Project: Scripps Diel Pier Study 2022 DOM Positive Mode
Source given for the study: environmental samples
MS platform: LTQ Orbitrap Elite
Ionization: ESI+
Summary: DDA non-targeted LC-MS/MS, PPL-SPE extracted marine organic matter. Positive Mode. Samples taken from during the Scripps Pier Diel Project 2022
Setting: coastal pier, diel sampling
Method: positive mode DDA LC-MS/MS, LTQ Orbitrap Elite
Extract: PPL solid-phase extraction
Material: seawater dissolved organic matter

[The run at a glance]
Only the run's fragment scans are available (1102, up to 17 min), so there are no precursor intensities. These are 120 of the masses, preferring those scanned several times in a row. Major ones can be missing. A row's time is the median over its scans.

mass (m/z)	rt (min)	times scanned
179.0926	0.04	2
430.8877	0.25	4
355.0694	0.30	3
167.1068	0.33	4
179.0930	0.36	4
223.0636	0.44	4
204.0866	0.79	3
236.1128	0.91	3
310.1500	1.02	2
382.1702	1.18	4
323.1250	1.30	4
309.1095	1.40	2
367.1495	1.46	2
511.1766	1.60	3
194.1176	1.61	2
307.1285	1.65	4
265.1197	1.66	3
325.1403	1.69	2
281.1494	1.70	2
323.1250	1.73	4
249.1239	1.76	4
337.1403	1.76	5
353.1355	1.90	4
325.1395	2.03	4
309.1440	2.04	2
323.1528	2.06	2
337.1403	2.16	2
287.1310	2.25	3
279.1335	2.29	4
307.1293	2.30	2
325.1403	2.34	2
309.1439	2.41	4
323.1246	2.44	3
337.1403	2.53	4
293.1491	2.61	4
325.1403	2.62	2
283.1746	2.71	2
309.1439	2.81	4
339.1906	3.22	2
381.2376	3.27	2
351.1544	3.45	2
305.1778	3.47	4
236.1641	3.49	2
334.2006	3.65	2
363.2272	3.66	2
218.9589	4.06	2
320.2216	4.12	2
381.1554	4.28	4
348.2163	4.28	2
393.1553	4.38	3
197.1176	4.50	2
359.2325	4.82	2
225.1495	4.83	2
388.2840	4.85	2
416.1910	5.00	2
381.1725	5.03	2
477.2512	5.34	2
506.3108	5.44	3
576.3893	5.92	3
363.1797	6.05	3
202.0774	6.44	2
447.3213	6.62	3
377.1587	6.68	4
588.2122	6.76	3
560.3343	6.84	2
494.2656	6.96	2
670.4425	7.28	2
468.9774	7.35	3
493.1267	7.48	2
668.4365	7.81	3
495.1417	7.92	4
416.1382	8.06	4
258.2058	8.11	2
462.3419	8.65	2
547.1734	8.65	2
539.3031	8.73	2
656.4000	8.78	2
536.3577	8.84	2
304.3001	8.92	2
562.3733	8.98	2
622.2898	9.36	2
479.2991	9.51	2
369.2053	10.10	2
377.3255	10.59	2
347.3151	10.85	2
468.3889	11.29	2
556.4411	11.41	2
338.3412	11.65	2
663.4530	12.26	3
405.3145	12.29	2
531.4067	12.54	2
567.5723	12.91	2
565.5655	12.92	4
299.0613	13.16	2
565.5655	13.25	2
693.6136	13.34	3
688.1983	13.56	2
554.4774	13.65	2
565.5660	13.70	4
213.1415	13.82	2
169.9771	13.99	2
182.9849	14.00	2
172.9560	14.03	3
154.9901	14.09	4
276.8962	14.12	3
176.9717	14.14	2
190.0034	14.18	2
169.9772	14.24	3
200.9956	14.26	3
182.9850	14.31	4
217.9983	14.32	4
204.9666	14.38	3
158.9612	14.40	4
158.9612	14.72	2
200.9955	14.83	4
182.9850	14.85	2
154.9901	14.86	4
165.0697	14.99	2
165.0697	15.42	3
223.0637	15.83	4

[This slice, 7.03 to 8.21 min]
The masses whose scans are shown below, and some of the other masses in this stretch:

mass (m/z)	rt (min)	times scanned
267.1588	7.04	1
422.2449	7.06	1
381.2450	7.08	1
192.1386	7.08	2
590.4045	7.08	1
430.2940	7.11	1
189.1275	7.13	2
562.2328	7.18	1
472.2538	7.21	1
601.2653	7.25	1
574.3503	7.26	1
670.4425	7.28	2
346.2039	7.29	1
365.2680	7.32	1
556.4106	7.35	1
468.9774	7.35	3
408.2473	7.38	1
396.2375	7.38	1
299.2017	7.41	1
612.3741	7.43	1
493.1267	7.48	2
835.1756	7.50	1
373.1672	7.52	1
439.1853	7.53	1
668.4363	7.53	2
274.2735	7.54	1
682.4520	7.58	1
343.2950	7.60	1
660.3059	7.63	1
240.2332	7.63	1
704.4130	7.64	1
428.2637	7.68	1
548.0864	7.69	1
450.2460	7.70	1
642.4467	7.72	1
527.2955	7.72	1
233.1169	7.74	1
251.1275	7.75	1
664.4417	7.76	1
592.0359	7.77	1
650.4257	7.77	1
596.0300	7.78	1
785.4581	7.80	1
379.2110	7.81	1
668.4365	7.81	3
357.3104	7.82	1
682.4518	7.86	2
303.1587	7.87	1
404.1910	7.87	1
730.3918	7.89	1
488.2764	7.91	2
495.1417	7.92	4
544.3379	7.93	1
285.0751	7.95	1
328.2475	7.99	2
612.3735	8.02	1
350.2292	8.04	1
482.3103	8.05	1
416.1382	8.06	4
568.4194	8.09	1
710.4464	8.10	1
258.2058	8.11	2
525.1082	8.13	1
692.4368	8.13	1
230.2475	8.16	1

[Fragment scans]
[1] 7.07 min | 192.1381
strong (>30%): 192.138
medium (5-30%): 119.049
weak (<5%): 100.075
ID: The ion is C12H18NO+. Estimated probability 1.00.

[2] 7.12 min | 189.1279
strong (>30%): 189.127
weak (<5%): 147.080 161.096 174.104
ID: Ion C13H17O+, likely [M+H]+ of C13H16O; structure open. Estimated probability 0.85.

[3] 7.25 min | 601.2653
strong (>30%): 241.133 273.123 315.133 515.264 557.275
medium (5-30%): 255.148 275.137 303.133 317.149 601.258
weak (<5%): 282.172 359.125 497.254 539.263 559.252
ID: Ion C33H37N4O7+, likely [M+H]+ of C33H36N4O7; structure open. Estimated probability 0.98.

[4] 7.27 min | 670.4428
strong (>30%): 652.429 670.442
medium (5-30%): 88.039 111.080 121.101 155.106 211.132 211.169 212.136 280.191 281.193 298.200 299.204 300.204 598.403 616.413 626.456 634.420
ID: Best ion formula, uncertain: C36H62NO10+. The selected precursor is its M+2 isotope peak.

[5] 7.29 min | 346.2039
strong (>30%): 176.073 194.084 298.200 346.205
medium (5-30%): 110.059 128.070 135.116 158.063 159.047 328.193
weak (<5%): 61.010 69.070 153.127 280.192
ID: Best ion formula, uncertain: C17H32NO4S+. Estimated probability 0.87.

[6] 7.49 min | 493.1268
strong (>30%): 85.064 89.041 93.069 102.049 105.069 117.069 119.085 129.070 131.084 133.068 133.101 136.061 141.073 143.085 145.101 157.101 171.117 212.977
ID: By mass alone: 157.101 C12H13+, 145.101 C11H13+, 143.085 C11H11+, 119.085 C9H11+, 105.069 C8H9+.

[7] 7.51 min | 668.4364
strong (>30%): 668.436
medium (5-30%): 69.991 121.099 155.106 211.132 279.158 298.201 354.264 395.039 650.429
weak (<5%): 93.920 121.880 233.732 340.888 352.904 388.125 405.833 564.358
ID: Best ion formula, uncertain: C36H62NO10+. This scan alone may not settle the call.

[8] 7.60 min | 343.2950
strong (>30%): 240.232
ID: The ion is C19H39N2O3+. Estimated probability 1.00. Likely class: Carboxylic acids and derivatives.

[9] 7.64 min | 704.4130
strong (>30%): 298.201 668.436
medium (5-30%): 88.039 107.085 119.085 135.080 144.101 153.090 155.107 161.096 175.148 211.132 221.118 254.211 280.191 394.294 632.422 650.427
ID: Losses from the precursor: HCl to 668.436. By mass alone: 153.090 C9H13O2+, 144.101 C7H14NO2+, 119.085 C9H11+, 107.085 C8H11+, 88.039 C3H6NO2+.

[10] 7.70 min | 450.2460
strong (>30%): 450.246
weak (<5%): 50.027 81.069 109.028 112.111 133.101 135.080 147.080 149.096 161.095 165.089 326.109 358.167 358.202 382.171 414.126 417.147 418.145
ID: Best ion formula, uncertain: C22H37NNaO7+. This ion alone may not settle the call.

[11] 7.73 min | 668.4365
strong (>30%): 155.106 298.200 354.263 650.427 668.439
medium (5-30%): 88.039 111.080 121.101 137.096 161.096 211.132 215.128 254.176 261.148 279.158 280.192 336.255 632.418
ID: By mass alone: 155.106 C9H15O2+, 111.080 C7H11O+, 88.039 C3H6NO2+.

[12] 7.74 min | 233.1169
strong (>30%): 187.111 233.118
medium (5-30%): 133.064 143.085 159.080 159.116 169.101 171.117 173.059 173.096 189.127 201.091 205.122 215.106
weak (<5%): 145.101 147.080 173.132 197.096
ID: The ion is C14H17O3+. Estimated probability 1.00.

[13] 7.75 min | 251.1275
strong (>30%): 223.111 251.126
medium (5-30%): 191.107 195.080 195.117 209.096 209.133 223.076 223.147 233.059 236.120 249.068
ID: The ion is C14H19O4+. This ion alone may not settle the call.

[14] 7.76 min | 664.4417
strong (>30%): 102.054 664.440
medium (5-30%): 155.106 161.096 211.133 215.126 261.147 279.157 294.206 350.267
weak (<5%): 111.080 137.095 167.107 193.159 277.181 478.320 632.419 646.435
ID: By mass alone: 155.106 C9H15O2+, 137.095 C9H13O+, 111.080 C7H11O+, 102.054 C4H8NO2+.

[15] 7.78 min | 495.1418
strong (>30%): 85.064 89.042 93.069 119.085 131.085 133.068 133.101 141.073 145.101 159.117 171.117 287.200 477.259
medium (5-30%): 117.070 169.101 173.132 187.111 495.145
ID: By mass alone: 159.117 C12H15+, 145.101 C11H13+, 131.085 C10H11+, 93.069 C7H9+, 85.064 C5H9O+.

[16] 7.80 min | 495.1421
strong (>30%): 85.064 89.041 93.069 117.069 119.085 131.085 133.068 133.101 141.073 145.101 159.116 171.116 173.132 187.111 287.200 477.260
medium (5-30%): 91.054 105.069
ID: Tentative formulas, best first: C22H27N2O9S+ 0.34. By mass alone: 159.116 C12H15+, 145.101 C11H13+, 131.085 C10H11+, 93.069 C7H9+, 85.064 C5H9O+.

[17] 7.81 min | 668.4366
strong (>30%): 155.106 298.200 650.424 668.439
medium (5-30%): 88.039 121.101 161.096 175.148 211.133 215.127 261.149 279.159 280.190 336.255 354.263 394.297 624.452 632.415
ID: Losses from the precursor: H2O to 650.424, 2 H2O to 632.415. By mass alone: 155.106 C9H15O2+, 121.101 C9H13+, 88.039 C3H6NO2+.

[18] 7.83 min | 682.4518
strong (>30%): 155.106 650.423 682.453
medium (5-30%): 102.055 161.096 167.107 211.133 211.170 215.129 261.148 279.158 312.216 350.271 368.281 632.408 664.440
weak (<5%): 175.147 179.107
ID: Best ion formula, uncertain: C37H64NO10+. This scan alone may not settle the call. Estimated probability 0.74.

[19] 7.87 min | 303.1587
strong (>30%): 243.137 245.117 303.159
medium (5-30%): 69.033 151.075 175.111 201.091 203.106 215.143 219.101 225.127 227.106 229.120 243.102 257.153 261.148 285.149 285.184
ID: The ion is C18H23O4+. Estimated probability 1.00.

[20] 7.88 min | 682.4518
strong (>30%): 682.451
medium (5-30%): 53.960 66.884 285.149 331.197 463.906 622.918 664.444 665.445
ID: Best ion formula, uncertain: C37H64NO10+. This scan alone may not settle the call.

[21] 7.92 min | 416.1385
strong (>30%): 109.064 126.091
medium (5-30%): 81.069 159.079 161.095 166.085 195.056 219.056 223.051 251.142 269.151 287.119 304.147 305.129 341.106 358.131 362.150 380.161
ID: Best ion formula, uncertain: C20H28Cl2NO4+. Estimated probability 0.69.

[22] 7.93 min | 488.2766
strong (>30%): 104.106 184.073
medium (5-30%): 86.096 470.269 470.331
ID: lysophosphatidylcholine; LPC 16:4; C24H42NO7P; [M+H]+.

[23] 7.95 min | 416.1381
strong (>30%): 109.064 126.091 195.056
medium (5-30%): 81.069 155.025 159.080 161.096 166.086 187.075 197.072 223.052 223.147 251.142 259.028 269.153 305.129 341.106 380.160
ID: Best ion formula, uncertain: C20H28Cl2NO4+. Estimated probability 0.62.

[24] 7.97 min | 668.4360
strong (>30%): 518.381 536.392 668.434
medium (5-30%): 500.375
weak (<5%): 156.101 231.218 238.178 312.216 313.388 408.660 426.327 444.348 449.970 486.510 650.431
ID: Best ion formula, uncertain: C36H62NO10+. This scan alone may not settle the call. Estimated probability 0.90.

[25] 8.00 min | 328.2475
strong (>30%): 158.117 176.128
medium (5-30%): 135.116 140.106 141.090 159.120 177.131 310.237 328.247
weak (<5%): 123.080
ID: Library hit: CC(C)CC1NC(=O)CCCCCCCC(C)OC(=O)CC1O; C18H33NO4; [M+H]+.

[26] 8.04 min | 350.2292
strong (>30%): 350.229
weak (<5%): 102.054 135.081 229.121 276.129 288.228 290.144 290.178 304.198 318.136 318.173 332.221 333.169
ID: Elutes with scan 25, and together they fit one molecule, C18H33NO4, as [M+H]+ there and [M+Na]+ here. So this ion is probably C18H33NNaO4+.

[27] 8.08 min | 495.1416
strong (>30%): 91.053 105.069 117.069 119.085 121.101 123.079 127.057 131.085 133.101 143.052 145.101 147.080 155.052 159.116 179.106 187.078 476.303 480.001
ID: By mass alone: 159.116 C12H15+, 133.101 C10H13+, 119.085 C9H11+, 105.069 C8H9+, 91.053 C7H7+. Possible markers: 91.053 (benzyl or tropylium).

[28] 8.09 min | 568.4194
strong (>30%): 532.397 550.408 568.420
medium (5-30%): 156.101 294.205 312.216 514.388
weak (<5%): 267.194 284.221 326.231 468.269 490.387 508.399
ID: Best ion formula, uncertain: C32H58NO7+. Estimated probability 0.75.

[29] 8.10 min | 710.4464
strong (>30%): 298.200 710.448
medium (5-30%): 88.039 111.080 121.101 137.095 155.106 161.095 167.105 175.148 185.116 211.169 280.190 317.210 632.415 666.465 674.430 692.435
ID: Best ion formula, uncertain: C38H64NO11+. Estimated probability 0.84.

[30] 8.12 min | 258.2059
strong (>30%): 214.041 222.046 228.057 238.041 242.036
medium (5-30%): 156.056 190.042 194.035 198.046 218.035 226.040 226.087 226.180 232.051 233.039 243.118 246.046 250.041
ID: The ion is C14H28NO3+. This scan alone may not settle the call.

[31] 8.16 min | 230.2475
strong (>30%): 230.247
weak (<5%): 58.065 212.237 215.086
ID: Ion C14H32NO+, likely [M+H]+ of C14H31NO; structure open. Estimated probability 0.91.
Possible structures for C14H31NO [M+H]+ (probability): 8% 12-(dimethylamino)dodecan-6-ol, CCCCCC(O)CCCCCCN(C)C; 5% CCCCCCCCC(CN(C)C)C(C)O (in silico); 4% 1-(dimethylamino)dodecan-3-ol, CCCCCCCCCC(O)CCN(C)C; 3% 1-(dimethylamino)dodecan-2-ol, CCCCCCCCCCC(O)CN(C)C; 80% none of these

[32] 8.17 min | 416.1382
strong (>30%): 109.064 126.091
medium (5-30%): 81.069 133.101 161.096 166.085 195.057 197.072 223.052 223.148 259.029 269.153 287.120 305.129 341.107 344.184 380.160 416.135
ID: Best ion formula, uncertain: C20H28Cl2NO4+. Estimated probability 0.62.

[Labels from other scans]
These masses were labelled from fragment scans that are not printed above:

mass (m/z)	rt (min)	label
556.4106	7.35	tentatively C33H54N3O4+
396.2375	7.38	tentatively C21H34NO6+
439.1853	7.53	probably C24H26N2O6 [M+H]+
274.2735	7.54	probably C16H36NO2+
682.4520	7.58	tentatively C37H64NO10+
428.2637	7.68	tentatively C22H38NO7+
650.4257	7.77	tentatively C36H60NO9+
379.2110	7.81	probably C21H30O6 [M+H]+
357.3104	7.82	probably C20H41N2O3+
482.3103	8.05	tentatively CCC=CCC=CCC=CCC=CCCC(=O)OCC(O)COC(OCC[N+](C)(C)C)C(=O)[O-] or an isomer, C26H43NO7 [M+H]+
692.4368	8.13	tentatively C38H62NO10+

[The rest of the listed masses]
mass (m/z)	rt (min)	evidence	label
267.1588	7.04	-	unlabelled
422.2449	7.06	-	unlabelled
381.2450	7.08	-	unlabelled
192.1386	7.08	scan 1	C12H18NO+
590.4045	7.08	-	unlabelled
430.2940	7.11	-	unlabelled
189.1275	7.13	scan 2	probably C13H16O [M+H]+
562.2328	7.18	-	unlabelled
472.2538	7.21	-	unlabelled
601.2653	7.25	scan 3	probably C33H36N4O7 [M+H]+
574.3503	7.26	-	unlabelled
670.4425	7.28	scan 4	perhaps an isotope peak of C36H62NO10+
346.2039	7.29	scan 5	tentatively C17H32NO4S+
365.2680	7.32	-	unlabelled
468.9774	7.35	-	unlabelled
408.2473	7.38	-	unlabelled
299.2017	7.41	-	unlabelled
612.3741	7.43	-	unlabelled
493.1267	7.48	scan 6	unlabelled
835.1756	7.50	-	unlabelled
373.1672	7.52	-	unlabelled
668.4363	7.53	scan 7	tentatively C36H62NO10+
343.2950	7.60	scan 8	C19H39N2O3+
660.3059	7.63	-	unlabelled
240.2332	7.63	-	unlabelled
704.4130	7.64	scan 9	unlabelled
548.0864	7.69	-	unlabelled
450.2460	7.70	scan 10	tentatively C22H37NNaO7+
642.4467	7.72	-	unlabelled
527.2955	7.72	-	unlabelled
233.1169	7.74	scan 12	C14H17O3+
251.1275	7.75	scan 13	probably C14H19O4+
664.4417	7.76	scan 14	unlabelled
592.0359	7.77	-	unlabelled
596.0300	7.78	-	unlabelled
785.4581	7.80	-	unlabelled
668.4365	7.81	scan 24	tentatively C36H62NO10+
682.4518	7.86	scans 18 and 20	tentatively C37H64NO10+
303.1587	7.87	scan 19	C18H23O4+
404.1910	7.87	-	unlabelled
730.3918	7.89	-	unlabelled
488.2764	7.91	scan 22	LPC 16:4, C24H42NO7P [M+H]+
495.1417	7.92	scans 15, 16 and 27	unlabelled
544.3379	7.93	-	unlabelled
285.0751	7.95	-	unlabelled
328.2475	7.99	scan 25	putatively CC(C)CC1NC(=O)CCCCCCCC(C)OC(=O)CC1O, C18H33NO4 [M+H]+
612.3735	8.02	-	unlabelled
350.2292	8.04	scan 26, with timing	probably [M+Na]+ of the molecule that gives 328.2475 (putatively CC(C)CC1NC(=O)CCCCCCCC(C)OC(=O)CC1O)
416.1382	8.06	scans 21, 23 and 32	tentatively C20H28Cl2NO4+
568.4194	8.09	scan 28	tentatively C32H58NO7+
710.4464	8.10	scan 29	tentatively C38H64NO11+
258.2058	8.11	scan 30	probably C14H28NO3+
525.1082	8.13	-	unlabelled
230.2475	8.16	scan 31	probably C14H31NO [M+H]+

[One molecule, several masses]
- At 7.99 min, 2 masses probably come from one molecule, putatively CC(C)CC1NC(=O)CCCCCCCC(C)OC(=O)CC1O (C18H33NO4): 328.2475 [M+H]+ and 350.2292 [M+Na]+.